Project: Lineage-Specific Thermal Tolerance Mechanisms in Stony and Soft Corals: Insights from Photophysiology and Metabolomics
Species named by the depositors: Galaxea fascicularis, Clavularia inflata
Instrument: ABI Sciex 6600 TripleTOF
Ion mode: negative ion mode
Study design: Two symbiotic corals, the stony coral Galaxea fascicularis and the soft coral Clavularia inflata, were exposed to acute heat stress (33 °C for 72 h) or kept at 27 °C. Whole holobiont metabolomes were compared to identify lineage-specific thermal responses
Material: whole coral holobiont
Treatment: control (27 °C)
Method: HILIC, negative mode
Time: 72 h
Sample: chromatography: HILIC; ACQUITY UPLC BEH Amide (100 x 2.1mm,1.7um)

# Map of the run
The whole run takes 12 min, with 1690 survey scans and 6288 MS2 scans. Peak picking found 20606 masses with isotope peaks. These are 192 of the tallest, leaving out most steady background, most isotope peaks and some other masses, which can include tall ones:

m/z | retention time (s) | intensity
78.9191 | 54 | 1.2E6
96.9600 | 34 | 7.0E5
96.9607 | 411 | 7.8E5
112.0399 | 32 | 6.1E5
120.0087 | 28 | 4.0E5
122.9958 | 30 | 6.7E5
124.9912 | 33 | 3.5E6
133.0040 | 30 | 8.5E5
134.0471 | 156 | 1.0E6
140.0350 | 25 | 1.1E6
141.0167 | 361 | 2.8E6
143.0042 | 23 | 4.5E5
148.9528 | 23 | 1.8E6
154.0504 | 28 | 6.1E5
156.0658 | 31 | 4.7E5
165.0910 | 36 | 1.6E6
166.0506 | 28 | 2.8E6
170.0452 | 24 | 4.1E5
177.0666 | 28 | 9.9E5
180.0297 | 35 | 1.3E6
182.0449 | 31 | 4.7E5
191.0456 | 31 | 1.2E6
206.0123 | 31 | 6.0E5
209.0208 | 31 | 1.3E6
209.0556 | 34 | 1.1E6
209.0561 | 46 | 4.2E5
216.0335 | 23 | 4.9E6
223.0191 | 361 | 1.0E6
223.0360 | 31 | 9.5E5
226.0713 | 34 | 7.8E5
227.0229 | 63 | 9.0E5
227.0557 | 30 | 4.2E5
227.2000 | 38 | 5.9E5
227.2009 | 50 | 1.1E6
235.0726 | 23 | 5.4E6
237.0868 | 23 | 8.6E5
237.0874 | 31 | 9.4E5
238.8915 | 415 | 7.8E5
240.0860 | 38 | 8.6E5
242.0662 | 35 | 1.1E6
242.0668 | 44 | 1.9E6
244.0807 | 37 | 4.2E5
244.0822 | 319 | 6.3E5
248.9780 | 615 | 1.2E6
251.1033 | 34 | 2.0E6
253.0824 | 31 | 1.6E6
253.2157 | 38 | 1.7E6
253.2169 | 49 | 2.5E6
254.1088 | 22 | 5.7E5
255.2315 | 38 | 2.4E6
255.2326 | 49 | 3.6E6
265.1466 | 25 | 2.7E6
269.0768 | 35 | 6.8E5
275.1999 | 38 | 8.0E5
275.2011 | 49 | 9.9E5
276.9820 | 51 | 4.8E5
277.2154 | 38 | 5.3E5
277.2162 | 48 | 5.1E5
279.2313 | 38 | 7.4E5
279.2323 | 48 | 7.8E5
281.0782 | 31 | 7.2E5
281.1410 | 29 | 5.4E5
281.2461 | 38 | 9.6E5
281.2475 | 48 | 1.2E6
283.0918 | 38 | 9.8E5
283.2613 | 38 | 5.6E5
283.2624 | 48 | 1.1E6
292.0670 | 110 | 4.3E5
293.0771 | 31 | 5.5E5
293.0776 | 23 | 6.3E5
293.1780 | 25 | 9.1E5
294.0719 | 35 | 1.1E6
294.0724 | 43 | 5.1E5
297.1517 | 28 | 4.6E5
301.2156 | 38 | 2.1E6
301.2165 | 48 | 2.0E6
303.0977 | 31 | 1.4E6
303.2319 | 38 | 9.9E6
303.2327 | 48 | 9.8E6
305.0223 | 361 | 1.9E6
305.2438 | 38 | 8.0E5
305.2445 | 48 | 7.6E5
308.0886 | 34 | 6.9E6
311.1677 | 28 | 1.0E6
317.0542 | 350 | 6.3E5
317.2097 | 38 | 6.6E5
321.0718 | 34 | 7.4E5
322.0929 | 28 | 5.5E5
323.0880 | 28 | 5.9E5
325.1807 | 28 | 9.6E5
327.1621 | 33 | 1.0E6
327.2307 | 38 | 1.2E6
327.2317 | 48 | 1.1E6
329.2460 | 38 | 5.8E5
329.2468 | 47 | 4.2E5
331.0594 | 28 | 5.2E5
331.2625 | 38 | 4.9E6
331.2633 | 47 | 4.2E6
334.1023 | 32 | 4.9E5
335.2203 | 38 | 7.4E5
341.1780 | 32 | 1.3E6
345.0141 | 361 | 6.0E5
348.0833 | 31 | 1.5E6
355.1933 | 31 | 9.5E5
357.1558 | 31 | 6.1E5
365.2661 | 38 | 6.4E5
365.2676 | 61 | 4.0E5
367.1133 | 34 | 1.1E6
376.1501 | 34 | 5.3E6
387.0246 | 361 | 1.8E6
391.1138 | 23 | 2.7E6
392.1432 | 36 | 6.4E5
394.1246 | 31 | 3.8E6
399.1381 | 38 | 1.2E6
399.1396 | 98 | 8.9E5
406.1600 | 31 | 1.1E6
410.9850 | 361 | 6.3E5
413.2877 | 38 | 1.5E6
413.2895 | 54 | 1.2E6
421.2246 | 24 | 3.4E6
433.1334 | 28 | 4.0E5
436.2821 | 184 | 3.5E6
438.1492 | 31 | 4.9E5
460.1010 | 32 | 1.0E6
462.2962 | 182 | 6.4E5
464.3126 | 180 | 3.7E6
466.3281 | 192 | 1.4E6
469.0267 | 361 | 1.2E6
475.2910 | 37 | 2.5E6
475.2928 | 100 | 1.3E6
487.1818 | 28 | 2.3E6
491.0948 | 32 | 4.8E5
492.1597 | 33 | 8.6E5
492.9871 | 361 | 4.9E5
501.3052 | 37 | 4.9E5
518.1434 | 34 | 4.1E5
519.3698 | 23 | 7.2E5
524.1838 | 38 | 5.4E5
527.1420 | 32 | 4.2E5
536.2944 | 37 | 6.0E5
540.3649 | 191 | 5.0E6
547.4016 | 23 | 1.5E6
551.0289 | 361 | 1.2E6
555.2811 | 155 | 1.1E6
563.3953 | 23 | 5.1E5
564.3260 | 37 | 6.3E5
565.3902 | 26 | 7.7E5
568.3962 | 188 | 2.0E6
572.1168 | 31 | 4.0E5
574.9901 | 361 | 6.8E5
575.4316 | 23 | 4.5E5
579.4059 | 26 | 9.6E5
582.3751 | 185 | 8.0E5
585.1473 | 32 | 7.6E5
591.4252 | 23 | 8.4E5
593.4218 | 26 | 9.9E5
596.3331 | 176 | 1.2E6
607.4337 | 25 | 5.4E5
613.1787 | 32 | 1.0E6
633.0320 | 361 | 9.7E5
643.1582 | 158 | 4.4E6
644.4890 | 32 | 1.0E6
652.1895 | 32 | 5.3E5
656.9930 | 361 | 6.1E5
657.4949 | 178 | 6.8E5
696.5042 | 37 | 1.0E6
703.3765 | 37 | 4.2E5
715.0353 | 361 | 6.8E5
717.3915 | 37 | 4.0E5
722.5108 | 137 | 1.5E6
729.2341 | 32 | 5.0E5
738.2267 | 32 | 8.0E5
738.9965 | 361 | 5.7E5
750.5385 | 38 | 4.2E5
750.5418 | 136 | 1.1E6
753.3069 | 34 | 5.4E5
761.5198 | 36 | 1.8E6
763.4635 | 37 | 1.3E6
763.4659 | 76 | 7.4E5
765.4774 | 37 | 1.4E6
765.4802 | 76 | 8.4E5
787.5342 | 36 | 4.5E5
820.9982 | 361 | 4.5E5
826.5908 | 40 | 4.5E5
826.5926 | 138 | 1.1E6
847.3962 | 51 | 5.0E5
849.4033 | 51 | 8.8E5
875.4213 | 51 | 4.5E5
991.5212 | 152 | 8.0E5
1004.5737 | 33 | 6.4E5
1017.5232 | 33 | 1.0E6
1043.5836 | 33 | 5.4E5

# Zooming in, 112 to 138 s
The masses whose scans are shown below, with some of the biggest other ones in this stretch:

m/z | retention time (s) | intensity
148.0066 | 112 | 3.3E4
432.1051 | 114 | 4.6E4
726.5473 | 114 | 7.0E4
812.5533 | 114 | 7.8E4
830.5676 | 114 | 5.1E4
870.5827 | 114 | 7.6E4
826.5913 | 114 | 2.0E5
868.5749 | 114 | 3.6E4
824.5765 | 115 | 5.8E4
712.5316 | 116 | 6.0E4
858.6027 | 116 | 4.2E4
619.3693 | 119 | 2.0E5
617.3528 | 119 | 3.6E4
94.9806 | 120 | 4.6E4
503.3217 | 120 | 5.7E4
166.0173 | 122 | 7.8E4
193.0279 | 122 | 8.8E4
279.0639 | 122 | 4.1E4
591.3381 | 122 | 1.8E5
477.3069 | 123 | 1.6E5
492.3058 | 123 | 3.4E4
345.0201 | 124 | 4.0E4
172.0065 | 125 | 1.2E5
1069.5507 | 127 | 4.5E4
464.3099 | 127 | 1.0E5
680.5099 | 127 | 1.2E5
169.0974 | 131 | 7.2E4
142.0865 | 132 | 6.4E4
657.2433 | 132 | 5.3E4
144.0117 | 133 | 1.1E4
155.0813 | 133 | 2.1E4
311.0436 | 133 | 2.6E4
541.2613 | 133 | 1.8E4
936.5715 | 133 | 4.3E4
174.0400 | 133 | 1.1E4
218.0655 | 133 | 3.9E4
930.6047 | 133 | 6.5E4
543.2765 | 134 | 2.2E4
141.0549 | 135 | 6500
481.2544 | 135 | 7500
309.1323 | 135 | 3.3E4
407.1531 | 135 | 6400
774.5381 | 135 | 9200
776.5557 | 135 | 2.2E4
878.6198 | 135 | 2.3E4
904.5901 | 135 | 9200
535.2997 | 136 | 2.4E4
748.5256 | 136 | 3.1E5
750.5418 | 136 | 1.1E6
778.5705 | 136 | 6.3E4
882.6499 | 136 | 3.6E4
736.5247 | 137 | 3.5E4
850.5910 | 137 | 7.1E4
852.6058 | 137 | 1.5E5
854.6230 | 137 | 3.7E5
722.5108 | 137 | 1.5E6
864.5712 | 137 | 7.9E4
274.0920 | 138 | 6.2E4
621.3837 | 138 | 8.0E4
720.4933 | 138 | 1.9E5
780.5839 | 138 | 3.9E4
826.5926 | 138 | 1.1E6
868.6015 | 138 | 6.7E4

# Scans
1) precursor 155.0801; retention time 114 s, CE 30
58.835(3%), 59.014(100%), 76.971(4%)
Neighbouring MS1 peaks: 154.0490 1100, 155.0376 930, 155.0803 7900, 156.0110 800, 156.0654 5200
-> Composition C7H11N2O2-; not identified further. (p = 0.97).
Fragment ions: m/z 59.014 C2H3O2- loss of C5H8N2

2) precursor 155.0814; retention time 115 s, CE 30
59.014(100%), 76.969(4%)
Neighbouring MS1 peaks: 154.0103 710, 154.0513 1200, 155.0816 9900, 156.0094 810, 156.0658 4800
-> Composition C7H11N2O2-; not identified further. (p = 0.97).
Fragment ions: m/z 59.014 C2H3O2- loss of C5H8N2

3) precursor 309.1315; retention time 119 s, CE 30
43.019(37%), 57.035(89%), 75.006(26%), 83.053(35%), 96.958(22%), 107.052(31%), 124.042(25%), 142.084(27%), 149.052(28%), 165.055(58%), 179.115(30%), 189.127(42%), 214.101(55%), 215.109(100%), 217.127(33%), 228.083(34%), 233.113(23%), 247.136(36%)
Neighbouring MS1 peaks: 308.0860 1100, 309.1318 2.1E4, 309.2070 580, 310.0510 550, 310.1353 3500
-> Tentative composition C16H21O6-. (p = 0.63).
Fragment ions: m/z 43.019 C2H3O- | m/z 57.035 C3H5O- | m/z 165.055 C9H9O3- | m/z 189.127 C13H17O- | m/z 215.109 C14H15O2- loss of C2H6O4 | m/z 247.136 C15H19O3- loss of CH2O3

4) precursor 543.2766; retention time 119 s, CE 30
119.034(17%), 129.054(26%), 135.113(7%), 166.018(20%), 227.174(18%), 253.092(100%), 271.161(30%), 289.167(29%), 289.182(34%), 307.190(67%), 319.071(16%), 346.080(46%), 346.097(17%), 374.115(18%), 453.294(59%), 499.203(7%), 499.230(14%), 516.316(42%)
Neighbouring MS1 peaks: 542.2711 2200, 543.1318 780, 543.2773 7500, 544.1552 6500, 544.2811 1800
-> Tentative composition C27H43O11-. A better scan would help confirm this.

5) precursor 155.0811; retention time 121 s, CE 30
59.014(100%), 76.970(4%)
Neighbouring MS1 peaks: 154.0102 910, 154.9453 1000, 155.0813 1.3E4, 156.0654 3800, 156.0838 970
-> Composition C7H11N2O2-; not identified further. (p = 0.97).
Fragment ions: m/z 59.014 C2H3O2- loss of C5H8N2

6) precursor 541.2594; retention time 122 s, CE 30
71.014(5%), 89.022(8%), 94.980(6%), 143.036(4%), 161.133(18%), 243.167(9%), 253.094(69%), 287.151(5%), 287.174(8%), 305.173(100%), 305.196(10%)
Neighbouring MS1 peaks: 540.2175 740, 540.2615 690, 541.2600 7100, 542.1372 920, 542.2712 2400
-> Small ions: 89.022 C3H5O3-, 71.014 C3H3O2-.

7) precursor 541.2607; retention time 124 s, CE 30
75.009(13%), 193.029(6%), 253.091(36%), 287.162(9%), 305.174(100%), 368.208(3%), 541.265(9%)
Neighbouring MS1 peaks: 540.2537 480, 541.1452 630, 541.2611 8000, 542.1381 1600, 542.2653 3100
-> Small ions: 75.009 C2H3O3-. Candidate ion formulas, none certain: C27H41O11-, score 0.27.

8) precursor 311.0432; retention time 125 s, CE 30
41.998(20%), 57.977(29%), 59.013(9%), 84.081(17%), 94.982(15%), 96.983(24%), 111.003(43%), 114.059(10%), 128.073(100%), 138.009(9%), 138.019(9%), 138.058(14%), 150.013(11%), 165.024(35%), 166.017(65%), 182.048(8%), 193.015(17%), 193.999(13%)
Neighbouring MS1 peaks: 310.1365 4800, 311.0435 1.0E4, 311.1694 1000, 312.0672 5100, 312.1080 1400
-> Small ions: 84.081 C5H10N-, 59.013 C2H3O2-. Candidate ion formulas, none certain: C11H11N4O5S-, score 0.11.

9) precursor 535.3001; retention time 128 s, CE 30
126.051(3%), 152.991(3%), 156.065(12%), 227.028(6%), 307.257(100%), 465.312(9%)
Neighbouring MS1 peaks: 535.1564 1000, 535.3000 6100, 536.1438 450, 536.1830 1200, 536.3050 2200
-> Tentatively the lipid LPG 20:2 (C26H49O9P, [M-H]-). (p = 0.60)

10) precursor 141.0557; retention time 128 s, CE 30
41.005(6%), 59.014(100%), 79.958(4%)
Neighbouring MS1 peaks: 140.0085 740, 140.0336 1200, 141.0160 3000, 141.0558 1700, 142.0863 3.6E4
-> C7H9O3-; most likely C7H10O3 as [M-H]-. No structure assigned. (p = 0.87) The spectrum may be mixed.
Fragment ions: m/z 59.014 C2H3O2- loss of C5H6O

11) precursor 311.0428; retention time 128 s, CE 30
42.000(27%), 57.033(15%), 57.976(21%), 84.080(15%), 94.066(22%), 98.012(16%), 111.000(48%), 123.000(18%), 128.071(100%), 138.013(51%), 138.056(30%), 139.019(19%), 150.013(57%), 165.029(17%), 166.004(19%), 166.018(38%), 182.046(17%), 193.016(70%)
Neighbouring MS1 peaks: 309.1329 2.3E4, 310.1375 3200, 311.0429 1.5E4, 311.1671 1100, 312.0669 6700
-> Small ions: 84.080 C5H10N-, 57.033 C3H5O-. Candidate ion formulas, none certain: C11H11N4O5S-, score 0.08.

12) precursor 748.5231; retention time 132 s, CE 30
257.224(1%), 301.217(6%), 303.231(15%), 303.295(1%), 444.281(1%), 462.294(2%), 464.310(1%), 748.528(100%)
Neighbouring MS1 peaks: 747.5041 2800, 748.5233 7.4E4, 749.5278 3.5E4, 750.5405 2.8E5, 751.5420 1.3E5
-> C43H75NO7P-; most likely C43H76NO7P as [M-H]-. No structure assigned. (p = 0.99). Class: Glycerophospholipids.
Fragment ions: m/z 301.217 C20H29O2- | m/z 303.231 C20H31O2- | m/z 462.294 C23H45NO6P- | m/z 464.310 C23H47NO6P- | m/z 748.528 precursor

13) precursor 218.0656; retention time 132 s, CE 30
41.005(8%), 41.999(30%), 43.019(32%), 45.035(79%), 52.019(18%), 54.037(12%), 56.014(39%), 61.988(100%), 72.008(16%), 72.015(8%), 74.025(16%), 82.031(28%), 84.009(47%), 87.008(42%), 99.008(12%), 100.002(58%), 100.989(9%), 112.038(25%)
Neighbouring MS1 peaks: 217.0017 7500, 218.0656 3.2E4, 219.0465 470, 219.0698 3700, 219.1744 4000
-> Composition C8H12NO6-; not identified further. (p = 0.96).
Fragment ions: m/z 41.005 C2HO- | m/z 41.999 CNO- | m/z 43.019 C2H3O- | m/z 45.035 C2H5O- | m/z 52.019 C3H2N- | m/z 56.014 C2H2NO- | m/z 72.008 C2H2NO2- | m/z 74.025 C2H4NO2- | m/z 82.031 C4H4NO- | m/z 84.009 C3H2NO2- | m/z 87.008 C3H3O3- | m/z 99.008 C4H3O3- | m/z 100.989 C3HO4-

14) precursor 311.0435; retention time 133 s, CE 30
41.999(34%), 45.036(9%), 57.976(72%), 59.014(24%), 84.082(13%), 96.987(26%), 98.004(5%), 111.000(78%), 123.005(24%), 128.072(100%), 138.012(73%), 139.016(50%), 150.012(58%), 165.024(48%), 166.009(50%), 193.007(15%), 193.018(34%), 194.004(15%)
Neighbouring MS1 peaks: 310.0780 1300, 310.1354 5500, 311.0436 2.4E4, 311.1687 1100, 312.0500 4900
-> Small ions: 84.082 C5H10N-, 59.014 C2H3O2-, 45.036 C2H5O-. Candidate ion formulas, none certain: C11H11N4O5S-, score 0.25.

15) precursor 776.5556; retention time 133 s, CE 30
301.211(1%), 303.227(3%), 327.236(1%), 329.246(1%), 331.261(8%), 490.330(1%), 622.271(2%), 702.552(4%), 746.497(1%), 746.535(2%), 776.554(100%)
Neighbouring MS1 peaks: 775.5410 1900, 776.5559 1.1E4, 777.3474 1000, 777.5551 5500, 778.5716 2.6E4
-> C45H79NO7P-; most likely C45H80NO7P as [M-H]-. No structure assigned. (p = 0.91). Class: Glycerophospholipids.
Fragment ions: m/z 327.236 C22H31O2- | m/z 329.246 C22H33O2- | m/z 331.261 C22H35O2- | m/z 490.330 C25H49NO6P- | m/z 702.552 C43H77NO4P- loss of C2H2O3 | m/z 776.554 precursor

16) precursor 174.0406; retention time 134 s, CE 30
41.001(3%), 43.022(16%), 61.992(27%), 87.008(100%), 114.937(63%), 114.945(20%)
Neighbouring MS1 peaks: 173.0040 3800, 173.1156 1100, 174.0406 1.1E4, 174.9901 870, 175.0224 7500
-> C6H8NO5-; most likely C6H9NO5 as [M-H]-. No structure assigned. Some main peaks are unassigned, so the spectrum may be mixed.

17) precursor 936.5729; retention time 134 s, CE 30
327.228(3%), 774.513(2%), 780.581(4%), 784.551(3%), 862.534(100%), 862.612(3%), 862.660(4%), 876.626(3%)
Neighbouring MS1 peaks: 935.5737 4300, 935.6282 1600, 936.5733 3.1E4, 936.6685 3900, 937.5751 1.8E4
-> Likely the lipid PC 44:12 (C52H80NO8P, [M+CH3COO]-). (p = 0.83).
Fragment ions: m/z 862.534 C51H77NO8P- loss of C3H6O2

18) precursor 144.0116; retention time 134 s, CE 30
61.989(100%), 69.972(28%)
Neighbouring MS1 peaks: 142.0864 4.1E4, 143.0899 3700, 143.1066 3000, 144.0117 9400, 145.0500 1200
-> Tentative composition C5H6NO2S-. This ion alone may not settle the call. Some main peaks are unassigned, so the spectrum may be mixed.

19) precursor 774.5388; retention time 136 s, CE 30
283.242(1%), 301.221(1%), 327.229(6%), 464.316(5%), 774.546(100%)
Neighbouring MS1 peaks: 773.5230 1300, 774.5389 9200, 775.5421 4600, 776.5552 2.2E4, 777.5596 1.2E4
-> C45H77NO7P-; most likely C45H78NO7P as [M-H]-. No structure assigned. (p = 0.89). Class: Glycerophospholipids. A better scan would help confirm this.
Fragment ions: m/z 283.242 C21H31- | m/z 774.546 precursor

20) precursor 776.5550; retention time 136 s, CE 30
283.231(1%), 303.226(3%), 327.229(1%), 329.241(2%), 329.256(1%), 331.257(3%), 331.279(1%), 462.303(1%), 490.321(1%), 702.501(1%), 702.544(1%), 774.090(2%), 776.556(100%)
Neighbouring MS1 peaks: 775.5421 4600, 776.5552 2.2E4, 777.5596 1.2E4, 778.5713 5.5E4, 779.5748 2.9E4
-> C45H79NO7P-; most likely C45H80NO7P as [M-H]-. No structure assigned. (p = 0.89).
Fragment ions: m/z 462.303 C23H45NO6P- | m/z 776.556 precursor

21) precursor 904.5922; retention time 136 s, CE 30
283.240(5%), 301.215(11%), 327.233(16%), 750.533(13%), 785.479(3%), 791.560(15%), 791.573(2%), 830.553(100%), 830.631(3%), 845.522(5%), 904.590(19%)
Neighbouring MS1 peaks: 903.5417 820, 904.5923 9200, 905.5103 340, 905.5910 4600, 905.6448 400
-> Tentative composition C48H88ClNO10P-. This ion alone may not settle the call.

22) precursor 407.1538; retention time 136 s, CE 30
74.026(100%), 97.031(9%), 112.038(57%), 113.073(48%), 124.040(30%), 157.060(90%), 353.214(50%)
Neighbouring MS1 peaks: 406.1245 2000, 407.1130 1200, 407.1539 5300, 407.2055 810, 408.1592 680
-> Small ions: 113.073 C5H9N2O-, 97.031 C5H5O2-, 74.026 C2H4NO2-. Commonly read as 74.026 (glycinate), though other structures fit.

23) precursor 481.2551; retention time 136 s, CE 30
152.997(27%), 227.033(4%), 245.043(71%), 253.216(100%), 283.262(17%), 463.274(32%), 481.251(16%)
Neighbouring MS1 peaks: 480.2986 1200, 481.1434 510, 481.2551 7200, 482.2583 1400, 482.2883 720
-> Level 3: LPG 16:1 | C22H43O9P | [M-H]-. Double-bond position and branching are not determined.
Fragment ions: m/z 152.997 C3H6O5P- | m/z 253.216 C16H29O2- | m/z 481.251 precursor

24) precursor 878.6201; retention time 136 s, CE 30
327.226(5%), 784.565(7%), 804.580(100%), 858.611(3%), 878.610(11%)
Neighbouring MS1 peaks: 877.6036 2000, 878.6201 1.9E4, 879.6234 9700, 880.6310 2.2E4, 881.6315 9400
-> Tentative composition C50H89NO9P-. Some main peaks are unassigned, so the spectrum may be mixed.

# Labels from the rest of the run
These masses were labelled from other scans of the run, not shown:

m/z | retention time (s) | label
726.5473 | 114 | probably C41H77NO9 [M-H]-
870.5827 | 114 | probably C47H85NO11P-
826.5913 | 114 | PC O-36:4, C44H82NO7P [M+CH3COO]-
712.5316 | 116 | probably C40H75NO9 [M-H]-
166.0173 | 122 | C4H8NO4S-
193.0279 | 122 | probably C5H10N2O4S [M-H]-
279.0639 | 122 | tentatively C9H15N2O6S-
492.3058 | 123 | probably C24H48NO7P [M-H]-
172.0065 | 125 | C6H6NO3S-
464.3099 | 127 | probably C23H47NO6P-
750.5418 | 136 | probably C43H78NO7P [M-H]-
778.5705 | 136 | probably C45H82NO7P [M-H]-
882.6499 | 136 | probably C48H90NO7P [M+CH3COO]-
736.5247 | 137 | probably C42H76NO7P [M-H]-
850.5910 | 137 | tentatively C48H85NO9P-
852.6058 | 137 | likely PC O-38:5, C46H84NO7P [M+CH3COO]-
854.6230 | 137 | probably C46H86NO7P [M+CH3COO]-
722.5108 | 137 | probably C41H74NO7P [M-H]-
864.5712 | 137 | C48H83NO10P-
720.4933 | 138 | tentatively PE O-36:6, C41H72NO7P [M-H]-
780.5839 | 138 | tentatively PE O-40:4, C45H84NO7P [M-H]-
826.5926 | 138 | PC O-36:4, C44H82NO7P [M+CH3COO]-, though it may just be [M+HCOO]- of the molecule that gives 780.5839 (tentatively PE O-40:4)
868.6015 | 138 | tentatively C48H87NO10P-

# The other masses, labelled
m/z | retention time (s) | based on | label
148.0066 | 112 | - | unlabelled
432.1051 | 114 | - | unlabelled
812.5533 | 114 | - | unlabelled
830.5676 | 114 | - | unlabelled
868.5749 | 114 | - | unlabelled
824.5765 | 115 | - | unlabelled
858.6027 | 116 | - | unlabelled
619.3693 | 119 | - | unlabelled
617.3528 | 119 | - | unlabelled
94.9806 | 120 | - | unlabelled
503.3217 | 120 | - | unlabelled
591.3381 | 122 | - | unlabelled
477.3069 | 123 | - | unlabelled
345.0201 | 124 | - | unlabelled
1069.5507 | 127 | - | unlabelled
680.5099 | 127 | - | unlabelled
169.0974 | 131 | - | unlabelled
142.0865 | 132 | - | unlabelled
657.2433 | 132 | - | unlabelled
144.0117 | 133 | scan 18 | tentatively C5H6NO2S- (the spectrum may be mixed)
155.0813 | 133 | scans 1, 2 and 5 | C7H11N2O2-
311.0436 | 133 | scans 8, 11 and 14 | unlabelled
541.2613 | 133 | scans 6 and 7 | unlabelled
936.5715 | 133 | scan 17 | likely PC 44:12, C52H80NO8P [M+CH3COO]-
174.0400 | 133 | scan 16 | probably C6H9NO5 [M-H]- (the spectrum may be mixed)
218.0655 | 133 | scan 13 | C8H12NO6-
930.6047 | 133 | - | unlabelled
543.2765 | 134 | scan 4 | tentatively C27H43O11-
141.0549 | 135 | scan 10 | probably C7H10O3 [M-H]- (the spectrum may be mixed)
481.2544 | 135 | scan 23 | LPG 16:1, C22H43O9P [M-H]-
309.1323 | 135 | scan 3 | tentatively C16H21O6-
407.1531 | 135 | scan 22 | unlabelled
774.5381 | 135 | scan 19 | probably C45H78NO7P [M-H]-
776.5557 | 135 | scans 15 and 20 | probably C45H80NO7P [M-H]-
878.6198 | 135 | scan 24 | tentatively C50H89NO9P- (the spectrum may be mixed)
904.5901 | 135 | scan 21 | tentatively C48H88ClNO10P-
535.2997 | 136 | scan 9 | tentatively LPG 20:2, C26H49O9P [M-H]-
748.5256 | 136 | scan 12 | probably C43H76NO7P [M-H]-
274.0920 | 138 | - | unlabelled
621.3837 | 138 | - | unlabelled